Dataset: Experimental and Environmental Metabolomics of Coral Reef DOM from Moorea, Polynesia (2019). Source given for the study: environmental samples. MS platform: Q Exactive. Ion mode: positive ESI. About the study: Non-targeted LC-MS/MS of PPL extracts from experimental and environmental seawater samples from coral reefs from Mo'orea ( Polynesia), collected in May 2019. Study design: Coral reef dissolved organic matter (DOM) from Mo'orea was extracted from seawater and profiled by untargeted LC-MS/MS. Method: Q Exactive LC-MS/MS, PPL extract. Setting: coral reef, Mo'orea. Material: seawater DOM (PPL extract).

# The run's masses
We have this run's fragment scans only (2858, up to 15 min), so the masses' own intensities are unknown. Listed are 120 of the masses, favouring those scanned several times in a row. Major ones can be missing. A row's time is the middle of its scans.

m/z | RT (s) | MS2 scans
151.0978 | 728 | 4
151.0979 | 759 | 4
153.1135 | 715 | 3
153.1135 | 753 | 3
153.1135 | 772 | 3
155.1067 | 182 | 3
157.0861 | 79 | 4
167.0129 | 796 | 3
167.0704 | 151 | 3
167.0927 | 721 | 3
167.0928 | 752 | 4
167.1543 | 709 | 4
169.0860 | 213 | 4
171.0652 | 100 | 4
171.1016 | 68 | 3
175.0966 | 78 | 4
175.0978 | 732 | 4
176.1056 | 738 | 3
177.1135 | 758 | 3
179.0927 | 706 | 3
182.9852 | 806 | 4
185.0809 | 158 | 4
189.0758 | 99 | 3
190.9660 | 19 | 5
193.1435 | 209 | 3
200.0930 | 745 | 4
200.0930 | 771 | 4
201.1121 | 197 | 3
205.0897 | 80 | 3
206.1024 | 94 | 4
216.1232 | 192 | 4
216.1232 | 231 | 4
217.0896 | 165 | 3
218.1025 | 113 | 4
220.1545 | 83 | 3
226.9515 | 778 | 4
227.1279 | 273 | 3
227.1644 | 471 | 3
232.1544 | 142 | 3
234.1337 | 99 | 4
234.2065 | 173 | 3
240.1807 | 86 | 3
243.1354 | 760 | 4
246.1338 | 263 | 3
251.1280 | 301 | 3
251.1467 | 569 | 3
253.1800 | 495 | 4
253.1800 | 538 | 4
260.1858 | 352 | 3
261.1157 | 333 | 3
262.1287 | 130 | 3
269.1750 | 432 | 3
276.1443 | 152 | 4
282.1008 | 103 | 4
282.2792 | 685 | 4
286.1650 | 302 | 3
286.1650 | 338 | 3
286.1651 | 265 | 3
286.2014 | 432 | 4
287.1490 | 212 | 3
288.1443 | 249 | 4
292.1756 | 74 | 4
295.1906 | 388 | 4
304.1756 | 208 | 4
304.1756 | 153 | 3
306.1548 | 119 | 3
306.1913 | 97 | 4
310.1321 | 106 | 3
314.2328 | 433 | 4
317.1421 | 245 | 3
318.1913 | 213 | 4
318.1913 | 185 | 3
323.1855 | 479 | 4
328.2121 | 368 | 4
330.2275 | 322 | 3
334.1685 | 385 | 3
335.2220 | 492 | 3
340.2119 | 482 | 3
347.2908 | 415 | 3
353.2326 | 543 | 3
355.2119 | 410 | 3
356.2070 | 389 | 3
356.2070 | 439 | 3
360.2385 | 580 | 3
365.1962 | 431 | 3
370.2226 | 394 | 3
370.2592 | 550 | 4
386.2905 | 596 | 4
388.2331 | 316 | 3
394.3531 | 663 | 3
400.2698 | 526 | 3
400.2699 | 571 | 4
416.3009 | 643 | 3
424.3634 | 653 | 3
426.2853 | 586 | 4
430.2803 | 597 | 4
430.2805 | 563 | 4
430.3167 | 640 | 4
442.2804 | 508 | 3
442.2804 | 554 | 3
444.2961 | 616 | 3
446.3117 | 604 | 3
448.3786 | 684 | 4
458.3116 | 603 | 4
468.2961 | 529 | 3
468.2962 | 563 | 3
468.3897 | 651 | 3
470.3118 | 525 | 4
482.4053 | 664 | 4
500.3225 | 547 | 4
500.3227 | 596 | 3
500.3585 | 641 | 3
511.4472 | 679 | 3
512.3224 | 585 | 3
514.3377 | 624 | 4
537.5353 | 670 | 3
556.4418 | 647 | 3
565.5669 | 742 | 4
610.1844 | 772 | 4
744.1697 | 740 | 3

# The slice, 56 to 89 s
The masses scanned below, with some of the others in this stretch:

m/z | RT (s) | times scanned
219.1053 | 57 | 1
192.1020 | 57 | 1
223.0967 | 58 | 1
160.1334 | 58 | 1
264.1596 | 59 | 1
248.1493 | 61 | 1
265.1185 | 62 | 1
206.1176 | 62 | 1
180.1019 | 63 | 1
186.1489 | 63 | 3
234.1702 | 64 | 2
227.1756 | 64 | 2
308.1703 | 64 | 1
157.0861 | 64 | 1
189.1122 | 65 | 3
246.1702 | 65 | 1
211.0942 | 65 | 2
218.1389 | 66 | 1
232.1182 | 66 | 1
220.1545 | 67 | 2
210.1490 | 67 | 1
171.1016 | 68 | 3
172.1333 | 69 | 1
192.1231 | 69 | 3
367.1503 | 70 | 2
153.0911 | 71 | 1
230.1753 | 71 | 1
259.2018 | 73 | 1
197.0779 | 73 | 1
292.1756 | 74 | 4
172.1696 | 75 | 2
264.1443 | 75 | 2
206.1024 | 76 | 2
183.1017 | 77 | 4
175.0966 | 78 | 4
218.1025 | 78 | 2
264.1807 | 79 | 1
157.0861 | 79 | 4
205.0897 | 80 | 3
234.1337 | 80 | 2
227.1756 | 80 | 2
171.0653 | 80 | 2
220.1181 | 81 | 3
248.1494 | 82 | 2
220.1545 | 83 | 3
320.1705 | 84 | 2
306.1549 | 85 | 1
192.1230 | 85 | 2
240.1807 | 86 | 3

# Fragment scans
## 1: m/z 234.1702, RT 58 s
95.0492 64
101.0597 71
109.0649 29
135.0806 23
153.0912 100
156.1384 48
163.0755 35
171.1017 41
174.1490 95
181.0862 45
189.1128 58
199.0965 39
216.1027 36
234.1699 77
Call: Likely formula C11H23NO4 ([M+H]+, ion C11H24NO4+).
Assigned peaks: m/z 234.1699 precursor | m/z 189.1128 C9H17O4+ loss of C2H7N | m/z 174.1490 C9H20NO2+ loss of C2H4O2 | m/z 171.1017 C9H15O3+ | m/z 156.1384 C9H18NO+ loss of C2H6O3 | m/z 109.0649 C7H9O+ | m/z 101.0597 C5H9O2+ | m/z 95.0492 C6H7O+

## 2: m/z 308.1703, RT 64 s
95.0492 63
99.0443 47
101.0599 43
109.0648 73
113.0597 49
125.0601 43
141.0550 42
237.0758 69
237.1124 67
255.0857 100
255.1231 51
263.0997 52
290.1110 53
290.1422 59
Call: Best ion formula, uncertain: C13H26NO7+. Another ion of the same compound would help confirm this.
Assigned peaks: m/z 255.1231 C13H19O5+ loss of 2 H2O + NH3 | m/z 237.1124 C13H17O4+ | m/z 141.0550 C7H9O3+ | m/z 113.0597 C6H9O2+ | m/z 109.0648 C7H9O+ | m/z 101.0599 C5H9O2+ | m/z 99.0443 C5H7O2+ | m/z 95.0492 C6H7O+

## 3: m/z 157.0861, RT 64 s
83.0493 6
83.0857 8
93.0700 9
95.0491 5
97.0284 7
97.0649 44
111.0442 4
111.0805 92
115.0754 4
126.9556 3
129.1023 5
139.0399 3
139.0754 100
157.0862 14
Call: Composition C8H13O3+; not identified further.
Assigned peaks: m/z 157.0862 precursor | m/z 111.0805 C7H11O+ loss of CH2O2 | m/z 111.0442 C6H7O2+ loss of C2H6O | m/z 97.0649 C6H9O+ loss of C2H4O2 | m/z 97.0284 C5H5O2+ loss of C3H8O | m/z 95.0491 C6H7O+ loss of C2H6O2 | m/z 93.0700 C7H9+ loss of CH2O2 + H2O | m/z 83.0857 C6H11+ loss of C2H2O3 | m/z 83.0493 C5H7O+ loss of C3H6O2

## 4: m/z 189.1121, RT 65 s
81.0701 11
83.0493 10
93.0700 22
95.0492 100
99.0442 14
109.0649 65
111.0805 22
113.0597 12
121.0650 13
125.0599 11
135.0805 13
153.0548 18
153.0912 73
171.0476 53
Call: Composition C9H17O4+; not identified further.
Assigned peaks: m/z 121.0650 C8H9O+ | m/z 113.0597 C6H9O2+ loss of C3H8O2 | m/z 111.0805 C7H11O+ loss of C2H6O3 | m/z 109.0649 C7H9O+ | m/z 99.0442 C5H7O2+ loss of C4H10O2 | m/z 95.0492 C6H7O+ | m/z 93.0700 C7H9+ | m/z 83.0493 C5H7O+ | m/z 81.0701 C6H9+

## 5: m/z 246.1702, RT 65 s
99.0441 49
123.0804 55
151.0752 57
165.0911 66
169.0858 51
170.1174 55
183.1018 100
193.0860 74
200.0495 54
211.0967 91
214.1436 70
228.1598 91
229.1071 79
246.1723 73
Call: Composition C12H24NO4+; not identified further.
Assigned peaks: m/z 246.1723 precursor | m/z 228.1598 C12H22NO3+ loss of H2O | m/z 214.1436 C11H20NO3+ loss of CH4O | m/z 183.1018 C10H15O3+ | m/z 170.1174 C9H16NO2+ loss of C3H8O2 | m/z 169.0858 C9H13O3+ | m/z 151.0752 C9H11O2+ | m/z 99.0441 C5H7O2+

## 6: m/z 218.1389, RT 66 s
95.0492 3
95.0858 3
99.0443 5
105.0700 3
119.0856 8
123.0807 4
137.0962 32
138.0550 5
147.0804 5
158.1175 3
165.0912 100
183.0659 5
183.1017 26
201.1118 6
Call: Composition C10H20NO4+; not identified further.
Assigned peaks: m/z 201.1118 C10H17O4+ loss of NH3 | m/z 183.1017 C10H15O3+ loss of H2O + NH3 | m/z 147.0804 C10H11O+ | m/z 137.0962 C9H13O+ | m/z 119.0856 C9H11+ | m/z 99.0443 C5H7O2+

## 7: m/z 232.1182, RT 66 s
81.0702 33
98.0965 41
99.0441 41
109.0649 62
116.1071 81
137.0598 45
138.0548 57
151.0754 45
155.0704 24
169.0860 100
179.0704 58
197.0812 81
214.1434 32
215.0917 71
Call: Composition C10H18NO5+; not identified further.
Assigned peaks: m/z 215.0917 C10H15O5+ loss of NH3 | m/z 197.0812 C10H13O4+ loss of H2O + NH3 | m/z 179.0704 C10H11O3+ loss of 2 H2O + NH3 | m/z 169.0860 C9H13O3+ loss of CH5NO2 | m/z 155.0704 C8H11O3+ loss of C2H7NO2 | m/z 151.0754 C9H11O2+ | m/z 137.0598 C8H9O2+ | m/z 109.0649 C7H9O+ | m/z 99.0441 C5H7O2+ | m/z 81.0702 C6H9+

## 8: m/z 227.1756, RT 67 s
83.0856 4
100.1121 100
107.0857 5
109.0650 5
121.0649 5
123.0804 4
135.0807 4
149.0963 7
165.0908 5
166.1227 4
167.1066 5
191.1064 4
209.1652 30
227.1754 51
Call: Composition C12H23N2O2+; not identified further.
Assigned peaks: m/z 227.1754 precursor | m/z 209.1652 C12H21N2O+ loss of H2O | m/z 167.1066 C10H15O2+ loss of C2H8N2 | m/z 166.1227 C10H16NO+ loss of C2H7NO | m/z 121.0649 C8H9O+ | m/z 109.0650 C7H9O+ | m/z 107.0857 C8H11+ | m/z 100.1121 C6H14N+ | m/z 83.0856 C6H11+

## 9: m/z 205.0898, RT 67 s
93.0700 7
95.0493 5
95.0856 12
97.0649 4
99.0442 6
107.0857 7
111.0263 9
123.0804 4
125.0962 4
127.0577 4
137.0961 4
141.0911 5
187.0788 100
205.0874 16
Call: Best ion formula, uncertain: C9H17O3S+.
Assigned peaks: m/z 205.0874 precursor | m/z 187.0788 C9H15O2S+ loss of H2O | m/z 141.0911 C8H13O2+ loss of CH4OS | m/z 127.0577 C7H11S+ loss of C2H6O3 | m/z 111.0263 C6H7S+ | m/z 107.0857 C8H11+ | m/z 99.0442 C5H7O2+ | m/z 95.0856 C7H11+ | m/z 95.0493 C6H7O+ | m/z 93.0700 C7H9+

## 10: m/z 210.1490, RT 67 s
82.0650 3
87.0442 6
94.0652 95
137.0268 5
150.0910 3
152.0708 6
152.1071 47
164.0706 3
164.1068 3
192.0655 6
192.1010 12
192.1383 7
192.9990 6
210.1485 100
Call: Composition C12H20NO2+; not identified further.
Assigned peaks: m/z 210.1485 precursor | m/z 192.1383 C12H18NO+ loss of H2O | m/z 152.1071 C9H14NO+ loss of C3H6O | m/z 152.0708 C8H10NO2+ loss of C4H10 | m/z 94.0652 C6H8N+ | m/z 87.0442 C4H7O2+

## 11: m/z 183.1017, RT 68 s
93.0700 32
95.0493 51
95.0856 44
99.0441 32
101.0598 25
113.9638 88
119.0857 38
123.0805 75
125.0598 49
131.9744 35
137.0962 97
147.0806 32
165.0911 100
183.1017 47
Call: Likely formula C10H14O3 ([M+H]+, ion C10H15O3+).
Assigned peaks: m/z 183.1017 precursor | m/z 147.0806 C10H11O+ loss of 2 H2O | m/z 137.0962 C9H13O+ loss of CH2O2 | m/z 119.0857 C9H11+ loss of CH2O2 + H2O | m/z 101.0598 C5H9O2+ loss of C5H6O | m/z 99.0441 C5H7O2+ loss of C5H8O | m/z 95.0856 C7H11+ loss of C3H4O3 | m/z 95.0493 C6H7O+ loss of C4H8O2 | m/z 93.0700 C7H9+ loss of C3H6O3

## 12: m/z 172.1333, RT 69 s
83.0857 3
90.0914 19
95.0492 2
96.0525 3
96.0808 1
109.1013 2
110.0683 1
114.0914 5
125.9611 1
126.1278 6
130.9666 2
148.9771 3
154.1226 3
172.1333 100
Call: Composition C9H18NO2+; not identified further.
Assigned peaks: m/z 172.1333 precursor | m/z 154.1226 C9H16NO+ loss of H2O | m/z 126.1278 C8H16N+ loss of CH2O2 | m/z 114.0914 C6H12NO+ loss of C3H6O | m/z 109.1013 C8H13+ loss of CH5NO2 | m/z 96.0808 C6H10N+ loss of C3H8O2 | m/z 95.0492 C6H7O+ | m/z 90.0914 C4H12NO+ loss of C5H6O | m/z 83.0857 C6H11+ loss of C3H7NO2

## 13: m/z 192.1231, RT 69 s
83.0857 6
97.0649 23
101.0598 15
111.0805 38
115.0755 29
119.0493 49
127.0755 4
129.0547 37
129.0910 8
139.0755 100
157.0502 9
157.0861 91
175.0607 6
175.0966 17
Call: Composition C8H18NO4+; not identified further.
Assigned peaks: m/z 175.0966 C8H15O4+ loss of NH3 | m/z 157.0861 C8H13O3+ loss of H2O + NH3 | m/z 129.0910 C7H13O2+ loss of CH5NO2 | m/z 129.0547 C6H9O3+ | m/z 127.0755 C7H11O2+ | m/z 115.0755 C6H11O2+ loss of C2H7NO2 | m/z 111.0805 C7H11O+ | m/z 101.0598 C5H9O2+ loss of C3H9NO2 | m/z 97.0649 C6H9O+ | m/z 83.0857 C6H11+

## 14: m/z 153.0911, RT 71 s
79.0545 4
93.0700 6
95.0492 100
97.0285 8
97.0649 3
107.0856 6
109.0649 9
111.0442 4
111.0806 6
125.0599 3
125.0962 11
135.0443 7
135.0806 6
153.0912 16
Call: Composition C9H13O2+; not identified further.
Assigned peaks: m/z 125.0962 C8H13O+ loss of CO | m/z 111.0806 C7H11O+ loss of C2H2O | m/z 111.0442 C6H7O2+ loss of C3H6 | m/z 109.0649 C7H9O+ loss of C2H4O | m/z 107.0856 C8H11+ loss of CH2O2 | m/z 97.0285 C5H5O2+ loss of C4H8 | m/z 95.0492 C6H7O+ loss of C3H6O | m/z 93.0700 C7H9+ loss of C2H4O2 | m/z 79.0545 C6H7+ loss of C3H6O2

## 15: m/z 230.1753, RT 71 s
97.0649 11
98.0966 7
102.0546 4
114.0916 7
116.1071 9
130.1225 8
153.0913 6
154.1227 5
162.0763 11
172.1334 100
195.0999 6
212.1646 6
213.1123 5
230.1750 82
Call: Likely formula C12H23NO3 ([M+H]+, ion C12H24NO3+).
Assigned peaks: m/z 230.1750 precursor | m/z 212.1646 C12H22NO2+ loss of H2O | m/z 172.1334 C9H18NO2+ loss of C3H6O | m/z 154.1227 C9H16NO+ loss of C3H8O2 | m/z 130.1225 C7H16NO+ | m/z 116.1071 C6H14NO+ | m/z 114.0916 C6H12NO+ | m/z 102.0546 C4H8NO2+ | m/z 98.0966 C6H12N+ | m/z 97.0649 C6H9O+

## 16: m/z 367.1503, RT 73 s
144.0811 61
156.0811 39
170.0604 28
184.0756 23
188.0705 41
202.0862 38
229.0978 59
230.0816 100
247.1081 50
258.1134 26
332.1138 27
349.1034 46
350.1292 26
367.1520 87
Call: [M+H]+ of C17H22N2O7; best candidate, uncertain: Tryptophan 2-C-mannoside, NC(Cc1c(C2OC(CO)C(O)C(O)C2O)[nH]c2ccccc12)C(=O)O.
Assigned peaks: m/z 367.1520 precursor | m/z 332.1138 C17H18NO6+ loss of H2O + NH3 | m/z 258.1134 C15H16NO3+ | m/z 247.1081 C13H15N2O3+ | m/z 230.0816 C13H12NO3+ | m/z 229.0978 C13H13N2O2+ | m/z 202.0862 C12H12NO2+ | m/z 188.0705 C11H10NO2+ | m/z 184.0756 C12H10NO+ | m/z 170.0604 C11H8NO+ | m/z 156.0811 C11H10N+ | m/z 144.0811 C10H10N+
Structure candidates for C17H22N2O7 [M+H]+, most likely first: 0.58 Tryptophan 2-C-mannoside, NC(Cc1c(C2OC(CO)C(O)C(O)C2O)[nH]c2ccccc12)C(=O)O | 0.10 O=C(O)C1Cc2c([nH]c3ccccc23)C(C(O)C(O)C(O)C(O)CO)N1 | 0.06 1-beta-D-Glucopyranosyl-L-tryptophan, NC(Cc1cn(C2OC(CO)C(O)C(O)C2O)c2ccccc12)C(=O)O | 0.26 not listed

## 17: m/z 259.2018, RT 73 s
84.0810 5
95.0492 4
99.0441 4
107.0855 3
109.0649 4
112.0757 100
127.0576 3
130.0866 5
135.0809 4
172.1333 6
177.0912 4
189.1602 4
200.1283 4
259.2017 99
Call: Composition C13H27N2O3+; not identified further.
Assigned peaks: m/z 259.2017 precursor | m/z 172.1333 C9H18NO2+ loss of C4H9NO | m/z 130.0866 C6H12NO2+ | m/z 112.0757 C6H10NO+ | m/z 99.0441 C5H7O2+ | m/z 95.0492 C6H7O+ | m/z 84.0810 C5H10N+

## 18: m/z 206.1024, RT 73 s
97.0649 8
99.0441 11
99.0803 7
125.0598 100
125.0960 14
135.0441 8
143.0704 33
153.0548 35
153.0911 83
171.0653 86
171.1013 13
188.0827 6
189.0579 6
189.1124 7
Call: Likely formula C8H12O5 ([M+NH4]+, ion C8H16NO5+).
Assigned peaks: m/z 171.0653 C8H11O4+ loss of H2O + NH3 | m/z 153.0548 C8H9O3+ loss of 2 H2O + NH3 | m/z 143.0704 C7H11O3+ loss of CH5NO2 | m/z 135.0441 C8H7O2+ | m/z 99.0803 C6H11O+ | m/z 99.0441 C5H7O2+ | m/z 97.0649 C6H9O+

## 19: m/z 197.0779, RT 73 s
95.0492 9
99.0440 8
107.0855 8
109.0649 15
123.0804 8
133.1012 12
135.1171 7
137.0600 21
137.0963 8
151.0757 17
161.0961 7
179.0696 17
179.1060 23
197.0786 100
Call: Best ion formula, uncertain: C8H14NaO4+.
Assigned peaks: m/z 197.0786 precursor | m/z 137.0600 C8H9O2+ | m/z 109.0649 C7H9O+ | m/z 99.0440 C5H7O2+ loss of C3H7NaO2 | m/z 95.0492 C6H7O+

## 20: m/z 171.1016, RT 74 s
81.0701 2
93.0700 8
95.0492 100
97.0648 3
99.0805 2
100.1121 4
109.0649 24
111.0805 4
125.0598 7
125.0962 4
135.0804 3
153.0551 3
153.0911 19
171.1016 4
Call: Composition C9H15O3+; not identified further.
Assigned peaks: m/z 171.1016 precursor | m/z 111.0805 C7H11O+ loss of C2H4O2 | m/z 109.0649 C7H9O+ loss of C2H6O2 | m/z 95.0492 C6H7O+ loss of C3H8O2 | m/z 93.0700 C7H9+ loss of C2H6O3
Structure candidates for C9H14O3 [M+H]+, most likely first: 0.11 nonane-2,5,8-trione, CC(=O)CCC(=O)CCC(C)=O | 0.89 not listed

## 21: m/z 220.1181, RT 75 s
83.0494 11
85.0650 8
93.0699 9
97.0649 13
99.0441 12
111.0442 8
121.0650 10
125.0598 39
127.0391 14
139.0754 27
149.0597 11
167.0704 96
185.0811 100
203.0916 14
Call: Composition C9H18NO5+; not identified further.
Assigned peaks: m/z 203.0916 C9H15O5+ loss of NH3 | m/z 185.0811 C9H13O4+ loss of H2O + NH3 | m/z 167.0704 C9H11O3+ loss of 2 H2O + NH3 | m/z 149.0597 C9H9O2+ | m/z 127.0391 C6H7O3+ | m/z 121.0650 C8H9O+ | m/z 111.0442 C6H7O2+ | m/z 99.0441 C5H7O2+ | m/z 97.0649 C6H9O+ | m/z 93.0699 C7H9+ | m/z 85.0650 C5H9O+ | m/z 83.0494 C5H7O+

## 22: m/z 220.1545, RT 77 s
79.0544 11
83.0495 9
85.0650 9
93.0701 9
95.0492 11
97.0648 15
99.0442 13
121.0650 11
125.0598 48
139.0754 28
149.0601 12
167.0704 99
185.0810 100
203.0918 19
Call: Best ion formula, uncertain: C10H22NO4+.

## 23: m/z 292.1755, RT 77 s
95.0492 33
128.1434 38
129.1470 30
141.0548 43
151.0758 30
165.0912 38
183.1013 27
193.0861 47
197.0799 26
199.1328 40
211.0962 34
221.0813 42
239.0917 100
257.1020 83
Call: Best ion formula, uncertain: C13H26NO6+. This spectrum alone may not be enough to confirm it.
Assigned peaks: m/z 211.0962 C11H15O4+ | m/z 199.1328 C11H19O3+ loss of C2H7NO3 | m/z 193.0861 C11H13O3+ | m/z 183.1013 C10H15O3+ | m/z 151.0758 C9H11O2+ | m/z 141.0548 C7H9O3+ | m/z 95.0492 C6H7O+

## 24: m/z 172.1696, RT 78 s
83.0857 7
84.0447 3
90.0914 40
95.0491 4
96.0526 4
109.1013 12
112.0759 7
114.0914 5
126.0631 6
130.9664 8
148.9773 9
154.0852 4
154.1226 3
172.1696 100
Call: Likely formula C10H21NO ([M+H]+, ion C10H22NO+).
Assigned peaks: m/z 172.1696 precursor | m/z 114.0914 C6H12NO+ loss of C4H10 | m/z 109.1013 C8H13+ | m/z 90.0914 C4H12NO+ loss of C6H10 | m/z 83.0857 C6H11+ loss of C4H11NO

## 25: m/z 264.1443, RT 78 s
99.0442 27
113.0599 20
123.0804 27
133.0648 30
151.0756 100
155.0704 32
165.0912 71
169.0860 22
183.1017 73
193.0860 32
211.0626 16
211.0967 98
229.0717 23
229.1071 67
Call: Composition C11H22NO6+; not identified further.
Assigned peaks: m/z 229.1071 C11H17O5+ loss of H2O + NH3 | m/z 211.0967 C11H15O4+ loss of 2 H2O + NH3 | m/z 193.0860 C11H13O3+ | m/z 183.1017 C10H15O3+ | m/z 169.0860 C9H13O3+ | m/z 155.0704 C8H11O3+ | m/z 151.0756 C9H11O2+ | m/z 133.0648 C9H9O+ | m/z 113.0599 C6H9O2+ | m/z 99.0442 C5H7O2+

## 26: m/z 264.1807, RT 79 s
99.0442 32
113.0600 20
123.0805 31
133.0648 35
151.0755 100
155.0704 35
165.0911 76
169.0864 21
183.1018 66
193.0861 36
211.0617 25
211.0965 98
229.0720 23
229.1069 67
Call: Composition C12H26NO5+; not identified further. Another ion of the same compound would help confirm this.
Assigned peaks: m/z 183.1018 C10H15O3+ | m/z 169.0864 C9H13O3+ | m/z 151.0755 C9H11O2+ | m/z 133.0648 C9H9O+ | m/z 113.0600 C6H9O2+ | m/z 99.0442 C5H7O2+

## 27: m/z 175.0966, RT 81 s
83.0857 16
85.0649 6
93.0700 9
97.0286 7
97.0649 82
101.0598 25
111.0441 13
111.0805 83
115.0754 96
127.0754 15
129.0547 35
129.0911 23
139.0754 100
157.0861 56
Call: Composition C8H15O4+; not identified further.
Assigned peaks: m/z 157.0861 C8H13O3+ loss of H2O | m/z 129.0911 C7H13O2+ loss of CH2O2 | m/z 129.0547 C6H9O3+ loss of C2H6O | m/z 127.0754 C7H11O2+ loss of CH4O2 | m/z 115.0754 C6H11O2+ loss of C2H4O2 | m/z 111.0805 C7H11O+ loss of CH2O2 + H2O | m/z 111.0441 C6H7O2+ | m/z 101.0598 C5H9O2+ loss of C3H6O2 | m/z 97.0649 C6H9O+ loss of C2H6O3 | m/z 97.0286 C5H5O2+ | m/z 93.0700 C7H9+ | m/z 85.0649 C5H9O+ loss of C3H6O3 | m/z 83.0857 C6H11+ loss of C2H4O4

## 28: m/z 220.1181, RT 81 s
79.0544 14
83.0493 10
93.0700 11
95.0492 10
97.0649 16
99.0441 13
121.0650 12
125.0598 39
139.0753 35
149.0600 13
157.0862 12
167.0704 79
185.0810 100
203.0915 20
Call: Likely formula C9H14O5 ([M+NH4]+, ion C9H18NO5+).
Assigned peaks: m/z 203.0915 C9H15O5+ loss of NH3 | m/z 185.0810 C9H13O4+ loss of H2O + NH3 | m/z 167.0704 C9H11O3+ loss of 2 H2O + NH3 | m/z 157.0862 C8H13O3+ loss of CH5NO2 | m/z 149.0600 C9H9O2+ | m/z 121.0650 C8H9O+ | m/z 99.0441 C5H7O2+ | m/z 97.0649 C6H9O+ | m/z 95.0492 C6H7O+ | m/z 93.0700 C7H9+ | m/z 83.0493 C5H7O+ | m/z 79.0544 C6H7+

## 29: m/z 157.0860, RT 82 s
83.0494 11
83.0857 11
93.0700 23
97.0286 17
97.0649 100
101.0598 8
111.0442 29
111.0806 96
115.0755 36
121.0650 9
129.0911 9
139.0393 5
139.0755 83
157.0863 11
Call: Composition C8H13O3+; not identified further.
Assigned peaks: m/z 157.0863 precursor | m/z 129.0911 C7H13O2+ loss of CO | m/z 121.0650 C8H9O+ loss of 2 H2O | m/z 115.0755 C6H11O2+ loss of C2H2O | m/z 111.0806 C7H11O+ loss of CH2O2 | m/z 111.0442 C6H7O2+ loss of C2H6O | m/z 101.0598 C5H9O2+ loss of C3H4O | m/z 97.0649 C6H9O+ loss of C2H4O2 | m/z 97.0286 C5H5O2+ loss of C3H8O | m/z 93.0700 C7H9+ loss of CH2O2 + H2O | m/z 83.0857 C6H11+ loss of C2H2O3 | m/z 83.0494 C5H7O+ loss of C3H6O2

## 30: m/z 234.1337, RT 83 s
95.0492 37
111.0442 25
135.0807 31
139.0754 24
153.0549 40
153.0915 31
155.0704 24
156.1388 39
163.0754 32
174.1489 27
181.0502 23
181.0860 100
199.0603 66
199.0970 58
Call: Composition C10H20NO5+; not identified further.
Assigned peaks: m/z 199.0970 C10H15O4+ loss of H2O + NH3 | m/z 181.0860 C10H13O3+ loss of 2 H2O + NH3 | m/z 163.0754 C10H11O2+ | m/z 156.1388 C9H18NO+ loss of CH2O4 | m/z 155.0704 C8H11O3+ | m/z 153.0549 C8H9O3+ | m/z 111.0442 C6H7O2+ | m/z 95.0492 C6H7O+

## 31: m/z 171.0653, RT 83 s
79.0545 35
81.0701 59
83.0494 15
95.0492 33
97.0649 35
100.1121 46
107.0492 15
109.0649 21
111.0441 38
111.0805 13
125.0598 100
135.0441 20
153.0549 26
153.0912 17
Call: Elutes with scan 18, and the two masses fit one molecule, C8H12O5, as [M+NH4]+ there and [M+H-H2O]+ here. So this ion is probably C8H11O4+.
Assigned peaks: m/z 153.0549 C8H9O3+ loss of H2O | m/z 135.0441 C8H7O2+ loss of 2 H2O | m/z 111.0441 C6H7O2+ loss of C2H4O2 | m/z 109.0649 C7H9O+ loss of CH2O3 | m/z 107.0492 C7H7O+ loss of CH2O2 + H2O | m/z 97.0649 C6H9O+ loss of C2H2O3 | m/z 95.0492 C6H7O+ loss of C2H4O3 | m/z 83.0494 C5H7O+ loss of C3H4O3 | m/z 81.0701 C6H9+ loss of C2H2O4 | m/z 79.0545 C6H7+ loss of C2H4O4

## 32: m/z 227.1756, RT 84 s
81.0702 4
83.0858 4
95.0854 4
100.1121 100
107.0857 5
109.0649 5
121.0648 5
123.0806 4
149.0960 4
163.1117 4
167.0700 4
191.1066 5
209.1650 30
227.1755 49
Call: Composition C12H23N2O2+; not identified further.
Assigned peaks: m/z 227.1755 precursor | m/z 209.1650 C12H21N2O+ loss of H2O | m/z 121.0648 C8H9O+ | m/z 109.0649 C7H9O+ | m/z 107.0857 C8H11+ | m/z 100.1121 C6H14N+ | m/z 81.0702 C6H9+

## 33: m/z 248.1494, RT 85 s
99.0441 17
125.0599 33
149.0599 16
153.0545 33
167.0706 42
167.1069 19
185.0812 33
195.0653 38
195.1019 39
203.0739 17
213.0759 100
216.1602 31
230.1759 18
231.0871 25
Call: Likely formula C11H18O5 ([M+NH4]+, ion C11H22NO5+).
Assigned peaks: m/z 195.1019 C11H15O3+ loss of 2 H2O + NH3 | m/z 185.0812 C9H13O4+ | m/z 167.1069 C10H15O2+ | m/z 167.0706 C9H11O3+ | m/z 153.0545 C8H9O3+ | m/z 149.0599 C9H9O2+ | m/z 99.0441 C5H7O2+

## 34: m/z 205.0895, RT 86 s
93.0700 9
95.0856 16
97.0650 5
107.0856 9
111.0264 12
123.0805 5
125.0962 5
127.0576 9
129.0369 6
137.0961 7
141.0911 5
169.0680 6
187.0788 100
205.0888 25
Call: Best ion formula, uncertain: C9H17O3S+.
Assigned peaks: m/z 205.0888 precursor | m/z 187.0788 C9H15O2S+ loss of H2O | m/z 169.0680 C9H13OS+ loss of 2 H2O | m/z 141.0911 C8H13O2+ loss of CH4OS | m/z 137.0961 C9H13O+ | m/z 129.0369 C6H9OS+ loss of C3H8O2 | m/z 127.0576 C7H11S+ loss of C2H6O3 | m/z 125.0962 C8H13O+ loss of CH4O2S | m/z 111.0264 C6H7S+ | m/z 107.0856 C8H11+ | m/z 97.0650 C6H9O+ | m/z 95.0856 C7H11+ | m/z 93.0700 C7H9+

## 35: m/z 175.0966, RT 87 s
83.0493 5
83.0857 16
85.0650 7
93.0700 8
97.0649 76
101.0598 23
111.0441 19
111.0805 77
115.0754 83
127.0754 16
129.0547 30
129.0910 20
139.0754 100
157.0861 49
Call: Likely formula C8H14O4 ([M+H]+, ion C8H15O4+).
Assigned peaks: m/z 157.0861 C8H13O3+ loss of H2O | m/z 129.0910 C7H13O2+ loss of CH2O2 | m/z 129.0547 C6H9O3+ loss of C2H6O | m/z 127.0754 C7H11O2+ loss of CH4O2 | m/z 115.0754 C6H11O2+ loss of C2H4O2 | m/z 111.0805 C7H11O+ loss of CH2O2 + H2O | m/z 111.0441 C6H7O2+ | m/z 101.0598 C5H9O2+ loss of C3H6O2 | m/z 97.0649 C6H9O+ loss of C2H6O3 | m/z 93.0700 C7H9+ | m/z 85.0650 C5H9O+ loss of C3H6O3 | m/z 83.0857 C6H11+ loss of C2H4O4 | m/z 83.0493 C5H7O+ loss of C3H8O3

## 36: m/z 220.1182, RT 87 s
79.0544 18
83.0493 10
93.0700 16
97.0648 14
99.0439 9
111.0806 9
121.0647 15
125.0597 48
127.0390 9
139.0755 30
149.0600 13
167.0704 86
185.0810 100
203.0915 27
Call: Composition C9H18NO5+; not identified further.
Assigned peaks: m/z 203.0915 C9H15O5+ loss of NH3 | m/z 185.0810 C9H13O4+ loss of H2O + NH3 | m/z 167.0704 C9H11O3+ loss of 2 H2O + NH3 | m/z 149.0600 C9H9O2+ | m/z 127.0390 C6H7O3+ | m/z 121.0647 C8H9O+ | m/z 111.0806 C7H11O+ | m/z 99.0439 C5H7O2+ | m/z 97.0648 C6H9O+ | m/z 93.0700 C7H9+ | m/z 83.0493 C5H7O+ | m/z 79.0544 C6H7+

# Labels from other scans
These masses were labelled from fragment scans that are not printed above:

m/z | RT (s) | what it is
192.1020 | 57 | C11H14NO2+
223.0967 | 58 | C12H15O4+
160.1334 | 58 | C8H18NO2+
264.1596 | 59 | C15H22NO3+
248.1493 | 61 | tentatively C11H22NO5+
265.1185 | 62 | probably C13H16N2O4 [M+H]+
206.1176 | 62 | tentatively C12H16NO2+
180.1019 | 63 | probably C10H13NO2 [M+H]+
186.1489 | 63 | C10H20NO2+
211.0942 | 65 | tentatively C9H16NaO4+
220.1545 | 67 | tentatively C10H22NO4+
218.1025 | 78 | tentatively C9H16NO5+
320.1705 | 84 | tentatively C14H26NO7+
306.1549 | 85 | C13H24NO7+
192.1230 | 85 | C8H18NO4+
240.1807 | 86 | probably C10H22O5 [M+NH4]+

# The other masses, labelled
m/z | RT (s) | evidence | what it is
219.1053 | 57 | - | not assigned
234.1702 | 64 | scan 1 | probably C11H23NO4 [M+H]+
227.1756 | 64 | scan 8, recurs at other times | C12H23N2O2+ (perhaps background, or a peak's tail)
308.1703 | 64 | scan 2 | tentatively C13H26NO7+
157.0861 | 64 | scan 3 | C8H13O3+
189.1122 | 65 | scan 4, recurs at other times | C9H17O4+ (perhaps background, or a peak's tail)
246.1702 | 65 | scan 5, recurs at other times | C12H24NO4+ (perhaps background, or a peak's tail)
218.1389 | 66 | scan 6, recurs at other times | C10H20NO4+ (perhaps background, or a peak's tail)
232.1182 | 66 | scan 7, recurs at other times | C10H18NO5+ (perhaps background, or a peak's tail)
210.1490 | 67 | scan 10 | C12H20NO2+
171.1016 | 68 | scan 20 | C9H15O3+
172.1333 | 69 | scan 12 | C9H18NO2+
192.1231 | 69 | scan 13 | C8H18NO4+
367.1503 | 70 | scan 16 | tentatively Tryptophan 2-C-mannoside, C17H22N2O7 [M+H]+
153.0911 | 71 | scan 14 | C9H13O2+
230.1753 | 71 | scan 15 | probably C12H23NO3 [M+H]+
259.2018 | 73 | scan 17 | C13H27N2O3+
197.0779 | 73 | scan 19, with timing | probably [M+Na]+ of the molecule that gives 175.0966 (C8H14O4)
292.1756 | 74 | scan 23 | tentatively C13H26NO6+
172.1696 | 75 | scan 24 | probably C10H21NO [M+H]+
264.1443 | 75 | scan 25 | C11H22NO6+
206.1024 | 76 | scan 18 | probably C8H12O5 [M+NH4]+
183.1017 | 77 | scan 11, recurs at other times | probably C10H14O3 [M+H]+ (perhaps background, or a peak's tail)
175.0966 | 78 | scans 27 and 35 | probably C8H14O4 [M+H]+
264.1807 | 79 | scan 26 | probably C12H26NO5+
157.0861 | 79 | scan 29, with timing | probably [M+H-H2O]+ of the molecule that gives 175.0966 (C8H14O4)
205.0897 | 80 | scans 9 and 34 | tentatively C9H17O3S+
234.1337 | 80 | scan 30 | C10H20NO5+
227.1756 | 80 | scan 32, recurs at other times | C12H23N2O2+ (perhaps background, or a peak's tail)
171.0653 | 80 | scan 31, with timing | probably [M+H-H2O]+ of the molecule that gives 206.1024 (C8H12O5)
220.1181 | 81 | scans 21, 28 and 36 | probably C9H14O5 [M+NH4]+
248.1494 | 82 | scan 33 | probably C11H18O5 [M+NH4]+
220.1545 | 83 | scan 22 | tentatively C10H22NO4+

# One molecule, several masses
- At 76 s, 2 masses probably come from one molecule, C8H12O5: 206.1024 [M+NH4]+ and 171.0653 [M+H-H2O]+.
- At 78 s, 3 masses probably come from one molecule, C8H14O4: 175.0966 [M+H]+, 197.0779 [M+Na]+ and 157.0861 [M+H-H2O]+.